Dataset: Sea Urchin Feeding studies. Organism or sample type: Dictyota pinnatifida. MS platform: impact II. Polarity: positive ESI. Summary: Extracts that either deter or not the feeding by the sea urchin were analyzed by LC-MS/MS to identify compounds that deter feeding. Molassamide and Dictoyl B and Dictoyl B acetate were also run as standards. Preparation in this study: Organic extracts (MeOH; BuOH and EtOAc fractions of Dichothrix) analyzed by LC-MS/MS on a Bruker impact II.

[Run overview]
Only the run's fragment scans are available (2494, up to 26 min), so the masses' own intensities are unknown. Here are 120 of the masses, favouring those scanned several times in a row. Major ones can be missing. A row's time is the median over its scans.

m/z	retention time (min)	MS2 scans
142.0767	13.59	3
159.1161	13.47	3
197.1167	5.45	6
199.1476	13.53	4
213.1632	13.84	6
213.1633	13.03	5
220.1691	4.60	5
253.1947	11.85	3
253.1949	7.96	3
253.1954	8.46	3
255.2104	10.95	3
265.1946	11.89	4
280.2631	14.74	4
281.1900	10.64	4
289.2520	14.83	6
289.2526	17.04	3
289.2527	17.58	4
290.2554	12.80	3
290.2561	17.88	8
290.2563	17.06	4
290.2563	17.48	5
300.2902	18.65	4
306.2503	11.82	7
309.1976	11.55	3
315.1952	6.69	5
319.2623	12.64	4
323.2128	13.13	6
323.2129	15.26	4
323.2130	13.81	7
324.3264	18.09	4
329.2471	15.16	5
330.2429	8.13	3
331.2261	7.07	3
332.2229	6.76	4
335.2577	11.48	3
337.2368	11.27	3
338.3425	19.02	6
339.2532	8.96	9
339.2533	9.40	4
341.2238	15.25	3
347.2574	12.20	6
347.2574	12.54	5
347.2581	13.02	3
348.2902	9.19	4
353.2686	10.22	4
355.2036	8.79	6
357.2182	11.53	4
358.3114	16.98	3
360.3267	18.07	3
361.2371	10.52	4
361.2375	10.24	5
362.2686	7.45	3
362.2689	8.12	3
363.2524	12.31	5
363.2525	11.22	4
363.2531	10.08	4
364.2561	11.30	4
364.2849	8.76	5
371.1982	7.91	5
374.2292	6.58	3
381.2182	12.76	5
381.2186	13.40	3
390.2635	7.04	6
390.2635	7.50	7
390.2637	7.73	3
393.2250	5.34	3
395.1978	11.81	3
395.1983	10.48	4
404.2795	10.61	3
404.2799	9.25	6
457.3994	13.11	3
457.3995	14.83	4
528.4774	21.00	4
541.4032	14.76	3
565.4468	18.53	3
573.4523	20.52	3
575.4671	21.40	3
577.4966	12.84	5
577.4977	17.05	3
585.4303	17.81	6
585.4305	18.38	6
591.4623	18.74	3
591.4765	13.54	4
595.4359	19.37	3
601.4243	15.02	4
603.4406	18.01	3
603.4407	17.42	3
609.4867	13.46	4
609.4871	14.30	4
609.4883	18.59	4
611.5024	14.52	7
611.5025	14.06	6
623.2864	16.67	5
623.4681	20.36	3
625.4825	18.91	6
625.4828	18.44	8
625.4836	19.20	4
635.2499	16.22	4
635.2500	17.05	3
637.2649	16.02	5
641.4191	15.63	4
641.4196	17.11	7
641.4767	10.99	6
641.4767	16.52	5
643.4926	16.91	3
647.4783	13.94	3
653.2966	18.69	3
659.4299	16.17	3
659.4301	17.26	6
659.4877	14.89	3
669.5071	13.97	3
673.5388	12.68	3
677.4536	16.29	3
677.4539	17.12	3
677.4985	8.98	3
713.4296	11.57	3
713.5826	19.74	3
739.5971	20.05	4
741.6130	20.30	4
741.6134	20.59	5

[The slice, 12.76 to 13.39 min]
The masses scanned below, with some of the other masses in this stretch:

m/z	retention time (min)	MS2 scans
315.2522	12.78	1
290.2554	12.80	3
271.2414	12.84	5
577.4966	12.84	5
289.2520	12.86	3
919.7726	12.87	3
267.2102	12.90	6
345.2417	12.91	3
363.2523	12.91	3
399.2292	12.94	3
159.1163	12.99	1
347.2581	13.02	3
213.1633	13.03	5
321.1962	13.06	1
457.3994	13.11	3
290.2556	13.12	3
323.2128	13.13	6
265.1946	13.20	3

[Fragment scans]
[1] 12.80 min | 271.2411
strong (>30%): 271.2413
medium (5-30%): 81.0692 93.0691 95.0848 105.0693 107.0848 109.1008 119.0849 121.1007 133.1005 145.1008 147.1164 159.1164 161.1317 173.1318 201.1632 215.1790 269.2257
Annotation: Ion formula C20H31+; adduct and structure open. Estimated probability 1.00.
Peak assignments:
81.0692 C6H9+ (C14H22 lost)
93.0691 C7H9+ (C13H22 lost)
95.0848 C7H11+ (C13H20 lost)
105.0693 C8H9+ (C12H22 lost)
107.0848 C8H11+ (C12H20 lost)
109.1008 C8H13+ (C12H18 lost)
119.0849 C9H11+ (C11H20 lost)
161.1317 C12H17+ (C8H14 lost)
201.1632 C15H21+ (C5H10 lost)
215.1790 C16H23+ (C4H8 lost)
271.2413 precursor

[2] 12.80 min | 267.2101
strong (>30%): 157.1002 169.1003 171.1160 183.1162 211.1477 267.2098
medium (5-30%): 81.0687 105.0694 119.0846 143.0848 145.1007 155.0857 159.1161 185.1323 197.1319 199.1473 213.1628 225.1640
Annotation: Ion formula C20H27+; adduct and structure open. Estimated probability 1.00.
Peak assignments:
105.0694 C8H9+ (C12H18 lost)
119.0846 C9H11+ (C11H16 lost)
155.0857 C12H11+ (C8H16 lost)
213.1628 C16H21+ (C4H6 lost)
225.1640 C17H21+ (C3H6 lost)
267.2098 precursor

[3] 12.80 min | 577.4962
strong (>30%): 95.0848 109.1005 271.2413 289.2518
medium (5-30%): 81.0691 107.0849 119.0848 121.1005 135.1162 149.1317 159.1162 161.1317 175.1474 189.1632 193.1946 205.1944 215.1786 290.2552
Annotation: Ion formula C40H65O2+; adduct and structure open. Estimated probability 0.99.
Peak assignments:
81.0691 C6H9+
95.0848 C7H11+
107.0849 C8H11+
109.1005 C8H13+
119.0848 C9H11+
135.1162 C10H15+
149.1317 C11H17+
161.1317 C12H17+
175.1474 C13H19+
189.1632 C14H21+
193.1946 C14H25+
205.1944 C15H25+
215.1786 C16H23+
271.2413 C20H31+
289.2518 C20H33O+

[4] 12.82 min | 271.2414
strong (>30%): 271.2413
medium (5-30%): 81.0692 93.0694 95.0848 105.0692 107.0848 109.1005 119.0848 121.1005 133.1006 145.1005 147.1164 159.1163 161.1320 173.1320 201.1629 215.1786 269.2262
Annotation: Ion formula C20H31+; adduct and structure open. Estimated probability 1.00.
Peak assignments:
81.0692 C6H9+ (C14H22 lost)
93.0694 C7H9+ (C13H22 lost)
95.0848 C7H11+ (C13H20 lost)
105.0692 C8H9+ (C12H22 lost)
107.0848 C8H11+ (C12H20 lost)
109.1005 C8H13+ (C12H18 lost)
119.0848 C9H11+ (C11H20 lost)
161.1320 C12H17+ (C8H14 lost)
201.1629 C15H21+ (C5H10 lost)
215.1786 C16H23+ (C4H8 lost)
271.2413 precursor

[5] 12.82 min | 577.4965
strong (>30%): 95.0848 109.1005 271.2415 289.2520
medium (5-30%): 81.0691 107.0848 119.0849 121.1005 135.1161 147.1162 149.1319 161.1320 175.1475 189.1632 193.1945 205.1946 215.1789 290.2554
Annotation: Ion formula C40H65O2+; adduct and structure open. Estimated probability 0.99.
Peak assignments:
81.0691 C6H9+
95.0848 C7H11+
107.0848 C8H11+
109.1005 C8H13+
119.0849 C9H11+
135.1161 C10H15+
149.1319 C11H17+
161.1320 C12H17+
175.1475 C13H19+
189.1632 C14H21+
193.1945 C14H25+
205.1946 C15H25+
215.1789 C16H23+
271.2415 C20H31+
289.2520 C20H33O+

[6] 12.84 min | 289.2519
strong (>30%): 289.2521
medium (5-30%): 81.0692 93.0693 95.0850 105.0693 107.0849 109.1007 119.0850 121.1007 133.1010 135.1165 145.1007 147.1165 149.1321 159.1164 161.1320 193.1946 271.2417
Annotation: Ion formula C20H33O+; adduct and structure open. Estimated probability 1.00.
Peak assignments:
81.0692 C6H9+
93.0693 C7H9+ (C13H24O lost)
95.0850 C7H11+ (C13H22O lost)
105.0693 C8H9+ (C12H24O lost)
107.0849 C8H11+ (C12H22O lost)
109.1007 C8H13+ (C12H20O lost)
119.0850 C9H11+ (C11H22O lost)
135.1165 C10H15+ (C10H18O lost)
149.1321 C11H17+ (C9H16O lost)
161.1320 C12H17+ (C8H16O lost)
193.1946 C14H25+ (C6H8O lost)
271.2417 C20H31+ (H2O lost)
289.2521 precursor

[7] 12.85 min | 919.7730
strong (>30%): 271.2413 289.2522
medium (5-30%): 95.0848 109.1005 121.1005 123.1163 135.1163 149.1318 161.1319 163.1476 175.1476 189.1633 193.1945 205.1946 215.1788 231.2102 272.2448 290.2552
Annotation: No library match. No formula scored well. By mass alone: 163.1476 C12H19+, 161.1319 C12H17+, 149.1318 C11H17+, 135.1163 C10H15+, 123.1163 C9H15+, 109.1005 C8H13+, 95.0848 C7H11+.

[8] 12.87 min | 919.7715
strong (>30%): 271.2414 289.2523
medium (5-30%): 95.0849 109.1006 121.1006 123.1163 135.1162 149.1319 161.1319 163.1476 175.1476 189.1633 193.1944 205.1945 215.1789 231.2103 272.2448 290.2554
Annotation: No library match. No formula scored well. By mass alone: 163.1476 C12H19+, 161.1319 C12H17+, 149.1319 C11H17+, 135.1162 C10H15+, 123.1163 C9H15+, 109.1006 C8H13+, 95.0849 C7H11+.

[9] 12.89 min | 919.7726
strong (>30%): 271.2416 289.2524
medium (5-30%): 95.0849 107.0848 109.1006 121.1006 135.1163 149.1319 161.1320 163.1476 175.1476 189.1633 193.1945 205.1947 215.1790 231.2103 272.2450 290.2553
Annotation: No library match. No formula scored well. By mass alone: 163.1476 C12H19+, 161.1320 C12H17+, 149.1319 C11H17+, 135.1163 C10H15+, 109.1006 C8H13+, 107.0848 C8H11+, 95.0849 C7H11+.

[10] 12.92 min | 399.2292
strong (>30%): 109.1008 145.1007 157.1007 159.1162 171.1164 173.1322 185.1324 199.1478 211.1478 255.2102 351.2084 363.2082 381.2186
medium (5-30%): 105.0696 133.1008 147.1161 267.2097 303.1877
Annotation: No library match. Candidate ion formulas, none certain: C21H36O5P+, score 0.44; C20H35N2O4S+, score 0.23. Mass differences fit H2O to 381.2186, 2 H2O to 363.2082. By mass alone: 109.1008 C8H13+, 105.0696 C8H9+.

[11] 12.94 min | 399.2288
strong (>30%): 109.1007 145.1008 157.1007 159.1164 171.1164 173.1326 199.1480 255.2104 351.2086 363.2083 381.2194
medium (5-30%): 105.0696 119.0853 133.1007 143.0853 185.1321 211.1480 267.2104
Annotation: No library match. Candidate ion formulas, none certain: C21H36O5P+, score 0.45; C20H35N2O4S+, score 0.18. Mass differences fit 2 H2O to 363.2083. By mass alone: 119.0853 C9H11+, 109.1007 C8H13+, 105.0696 C8H9+.

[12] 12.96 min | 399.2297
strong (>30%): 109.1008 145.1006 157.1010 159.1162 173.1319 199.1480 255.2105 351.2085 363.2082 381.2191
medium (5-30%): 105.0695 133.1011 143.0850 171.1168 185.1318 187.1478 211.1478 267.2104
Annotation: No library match. Candidate ion formulas, none certain: C28H31O2+, score 0.48; C20H35N2O4S+, score 0.32; C21H36O5P+, score 0.15. Mass differences fit H2O to 381.2191, 2 H2O to 363.2082. By mass alone: 109.1008 C8H13+, 105.0695 C8H9+.

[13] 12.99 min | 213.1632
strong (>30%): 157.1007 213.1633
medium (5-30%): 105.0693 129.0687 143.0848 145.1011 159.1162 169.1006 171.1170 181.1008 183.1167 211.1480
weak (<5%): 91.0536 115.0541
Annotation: Ion formula C16H21+; adduct and structure open. Estimated probability 0.99.
Peak assignments:
91.0536 C7H7+ (C9H14 lost)
105.0693 C8H9+ (C8H12 lost)
115.0541 C9H7+ (C7H14 lost)
129.0687 C10H9+ (C6H12 lost)
213.1633 precursor

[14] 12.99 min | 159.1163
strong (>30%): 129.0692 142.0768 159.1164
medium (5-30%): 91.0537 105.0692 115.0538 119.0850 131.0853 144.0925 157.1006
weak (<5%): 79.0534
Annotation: Tentative composition C12H15+. Estimated probability 0.84.
Peak assignments:
79.0534 C6H7+ (C6H8 lost)
91.0537 C7H7+ (C5H8 lost)
105.0692 C8H9+ (C4H6 lost)
115.0538 C9H7+ (C3H8 lost)
119.0850 C9H11+ (C3H4 lost)
129.0692 C10H9+ (C2H6 lost)
144.0925 C11H12+•

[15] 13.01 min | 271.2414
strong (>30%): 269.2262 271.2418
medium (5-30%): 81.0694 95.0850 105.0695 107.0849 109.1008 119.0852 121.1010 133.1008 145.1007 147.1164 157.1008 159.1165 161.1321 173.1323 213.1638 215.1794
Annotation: Ion formula C20H31+; adduct and structure open. Estimated probability 1.00.
Peak assignments:
81.0694 C6H9+ (C14H22 lost)
95.0850 C7H11+ (C13H20 lost)
105.0695 C8H9+ (C12H22 lost)
107.0849 C8H11+ (C12H20 lost)
109.1008 C8H13+ (C12H18 lost)
119.0852 C9H11+ (C11H20 lost)
161.1321 C12H17+ (C8H14 lost)
213.1638 C16H21+ (C4H10 lost)
215.1794 C16H23+ (C4H8 lost)
271.2418 precursor

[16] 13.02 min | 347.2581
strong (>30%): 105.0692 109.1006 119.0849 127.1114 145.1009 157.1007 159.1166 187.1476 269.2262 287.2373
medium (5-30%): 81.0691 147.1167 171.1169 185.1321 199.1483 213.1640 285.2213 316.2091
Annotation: Ion formula C22H35O3+; adduct and structure open. Estimated probability 1.00.
Peak assignments:
81.0691 C6H9+
105.0692 C8H9+
109.1006 C8H13+
119.0849 C9H11+
213.1640 C16H21+ (C6H14O3 lost)
269.2262 C20H29+ (C2H6O3 lost)
285.2213 C20H29O+ (C2H6O2 lost)
287.2373 C20H31O+ (C2H4O2 lost)

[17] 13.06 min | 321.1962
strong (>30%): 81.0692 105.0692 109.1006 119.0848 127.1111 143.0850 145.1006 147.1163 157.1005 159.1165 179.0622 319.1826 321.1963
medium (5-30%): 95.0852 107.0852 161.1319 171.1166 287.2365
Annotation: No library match. Candidate ion formulas, none certain: C21H25N2O+, score 0.23. By mass alone: 161.1319 C12H17+, 119.0848 C9H11+, 109.1006 C8H13+, 107.0852 C8H11+, 105.0692 C8H9+, 95.0852 C7H11+, 81.0692 C6H9+.

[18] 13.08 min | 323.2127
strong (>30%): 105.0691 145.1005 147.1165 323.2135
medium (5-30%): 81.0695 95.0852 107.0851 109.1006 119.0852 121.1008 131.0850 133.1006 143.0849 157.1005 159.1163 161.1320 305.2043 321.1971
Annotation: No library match. Candidate ion formulas, none certain: C21H27N2O+, score 0.19; C19H32O2P+, score 0.18; C20H32ClO+, score 0.11. By mass alone: 161.1320 C12H17+, 119.0852 C9H11+, 109.1006 C8H13+, 107.0851 C8H11+, 105.0691 C8H9+, 95.0852 C7H11+, 81.0695 C6H9+.

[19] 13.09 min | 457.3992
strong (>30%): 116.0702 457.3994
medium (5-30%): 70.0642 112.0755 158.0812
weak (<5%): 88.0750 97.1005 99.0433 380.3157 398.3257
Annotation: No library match. Candidate ion formulas, none certain: C26H53N2O4+, score 0.77. Top candidate: [M+H]+ of C26H52N2O4. Assuming C26H53N2O4+: fragments: 398.3257 C23H44NO4+, 380.3157 C23H42NO3+, 158.0812 C7H12NO3+, 116.0702 C5H10NO2+, 112.0755 C6H10NO+, 97.1005 C7H13+, 88.0750 C4H10NO+, 70.0642 C4H8N+. Mass differences fit C3H9N to 398.3257.

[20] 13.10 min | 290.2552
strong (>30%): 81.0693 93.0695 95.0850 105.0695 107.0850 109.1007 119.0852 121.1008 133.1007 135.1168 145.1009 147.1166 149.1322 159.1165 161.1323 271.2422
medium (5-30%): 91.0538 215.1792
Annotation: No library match. No formula scored well. By mass alone: 109.1007 C8H13+, 95.0850 C7H11+, 81.0693 C6H9+.

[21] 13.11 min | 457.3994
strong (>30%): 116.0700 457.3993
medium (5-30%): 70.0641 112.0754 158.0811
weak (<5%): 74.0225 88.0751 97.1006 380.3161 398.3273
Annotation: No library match. No formula scored well. By mass alone: 158.0811 C7H12NO3+, 116.0700 C5H10NO2+, 112.0754 C6H10NO+, 97.1006 C7H13+, 88.0751 C4H10NO+, 70.0641 C4H8N+. Possible markers: 70.0641 (proline immonium).

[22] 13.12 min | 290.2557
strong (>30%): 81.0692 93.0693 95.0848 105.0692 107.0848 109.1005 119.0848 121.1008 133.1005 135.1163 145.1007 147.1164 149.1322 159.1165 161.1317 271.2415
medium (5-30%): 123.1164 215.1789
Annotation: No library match. No formula scored well. By mass alone: 123.1164 C9H15+, 109.1005 C8H13+, 95.0848 C7H11+, 81.0692 C6H9+.

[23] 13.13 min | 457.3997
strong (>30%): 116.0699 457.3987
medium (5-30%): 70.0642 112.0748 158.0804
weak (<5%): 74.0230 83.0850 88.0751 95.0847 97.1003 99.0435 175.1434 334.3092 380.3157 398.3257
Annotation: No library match. Candidate ion formulas, none certain: C26H53N2O4+, score 0.77. Top candidate: [M+H]+ of C26H52N2O4. Assuming C26H53N2O4+: assigned product ions: 398.3257 C23H44NO4+, 380.3157 C23H42NO3+, 158.0804 C7H12NO3+, 116.0699 C5H10NO2+, 112.0748 C6H10NO+, 97.1003 C7H13+, 88.0751 C4H10NO+, 83.0850 C6H11+, 74.0230 C2H4NO2+, 70.0642 C4H8N+. Mass differences fit C3H9N to 398.3257.

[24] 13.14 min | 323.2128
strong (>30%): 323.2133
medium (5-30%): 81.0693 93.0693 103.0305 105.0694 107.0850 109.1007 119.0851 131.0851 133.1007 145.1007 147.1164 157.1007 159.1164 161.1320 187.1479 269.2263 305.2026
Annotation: Level 4: C20H32ClO+.
Peak assignments:
81.0693 C6H9+
93.0693 C7H9+
103.0305 C5H8Cl+
105.0694 C8H9+
107.0850 C8H11+
109.1007 C8H13+
119.0851 C9H11+
161.1320 C12H17+ (C8H15ClO lost)
269.2263 C20H29+
305.2026 C20H30Cl+ (H2O lost)
323.2133 precursor

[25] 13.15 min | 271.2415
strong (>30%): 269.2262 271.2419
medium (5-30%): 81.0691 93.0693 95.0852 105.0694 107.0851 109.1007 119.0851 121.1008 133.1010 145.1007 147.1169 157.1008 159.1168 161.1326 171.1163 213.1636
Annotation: Ion formula C20H31+; adduct and structure open. Estimated probability 1.00.
Peak assignments:
81.0691 C6H9+ (C14H22 lost)
93.0693 C7H9+ (C13H22 lost)
95.0852 C7H11+ (C13H20 lost)
105.0694 C8H9+ (C12H22 lost)
107.0851 C8H11+ (C12H20 lost)
109.1007 C8H13+ (C12H18 lost)
119.0851 C9H11+ (C11H20 lost)
161.1326 C12H17+ (C8H14 lost)
213.1636 C16H21+ (C4H10 lost)
271.2419 precursor

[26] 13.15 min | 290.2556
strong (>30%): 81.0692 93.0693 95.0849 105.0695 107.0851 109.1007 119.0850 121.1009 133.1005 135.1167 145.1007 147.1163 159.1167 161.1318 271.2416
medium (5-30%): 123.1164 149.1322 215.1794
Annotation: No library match. No formula scored well. By mass alone: 123.1164 C9H15+, 109.1007 C8H13+, 95.0849 C7H11+, 81.0692 C6H9+.

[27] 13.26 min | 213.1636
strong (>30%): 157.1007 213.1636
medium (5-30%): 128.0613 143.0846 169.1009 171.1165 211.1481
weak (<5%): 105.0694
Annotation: Ion formula C16H21+; adduct and structure open. Estimated probability 0.99.
Peak assignments:
105.0694 C8H9+ (C8H12 lost)
128.0613 C10H8+•
213.1636 precursor

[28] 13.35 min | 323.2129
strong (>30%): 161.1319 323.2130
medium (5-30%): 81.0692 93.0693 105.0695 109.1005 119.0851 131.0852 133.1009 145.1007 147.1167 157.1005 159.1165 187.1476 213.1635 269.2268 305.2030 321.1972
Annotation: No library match. Candidate ion formulas, none certain: C19H32O2P+, score 0.48; C21H27N2O+, score 0.17; C20H32ClO+, score 0.16. Mass differences fit H2O to 305.2030. By mass alone: 161.1319 C12H17+, 119.0851 C9H11+, 109.1005 C8H13+, 105.0695 C8H9+, 93.0693 C7H9+, 81.0692 C6H9+.

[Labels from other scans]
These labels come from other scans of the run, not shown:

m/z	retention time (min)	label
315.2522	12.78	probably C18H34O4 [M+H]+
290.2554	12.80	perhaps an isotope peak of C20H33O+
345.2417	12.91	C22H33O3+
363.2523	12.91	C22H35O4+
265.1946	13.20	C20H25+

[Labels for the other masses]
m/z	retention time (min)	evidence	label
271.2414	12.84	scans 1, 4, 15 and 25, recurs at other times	C20H31+ (perhaps background, or a peak's tail)
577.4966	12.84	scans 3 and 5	C40H65O2+
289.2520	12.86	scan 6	C20H33O+
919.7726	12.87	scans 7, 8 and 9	unknown
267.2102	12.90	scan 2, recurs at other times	C20H27+ (perhaps background, or a peak's tail)
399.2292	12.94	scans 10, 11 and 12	unknown
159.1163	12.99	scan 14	tentatively C12H15+
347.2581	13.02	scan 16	C22H35O3+
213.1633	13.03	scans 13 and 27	C16H21+
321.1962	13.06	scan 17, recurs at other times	unknown (perhaps background, or a peak's tail)
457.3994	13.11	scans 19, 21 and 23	unknown
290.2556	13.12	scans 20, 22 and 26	unknown
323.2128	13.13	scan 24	C20H32ClO+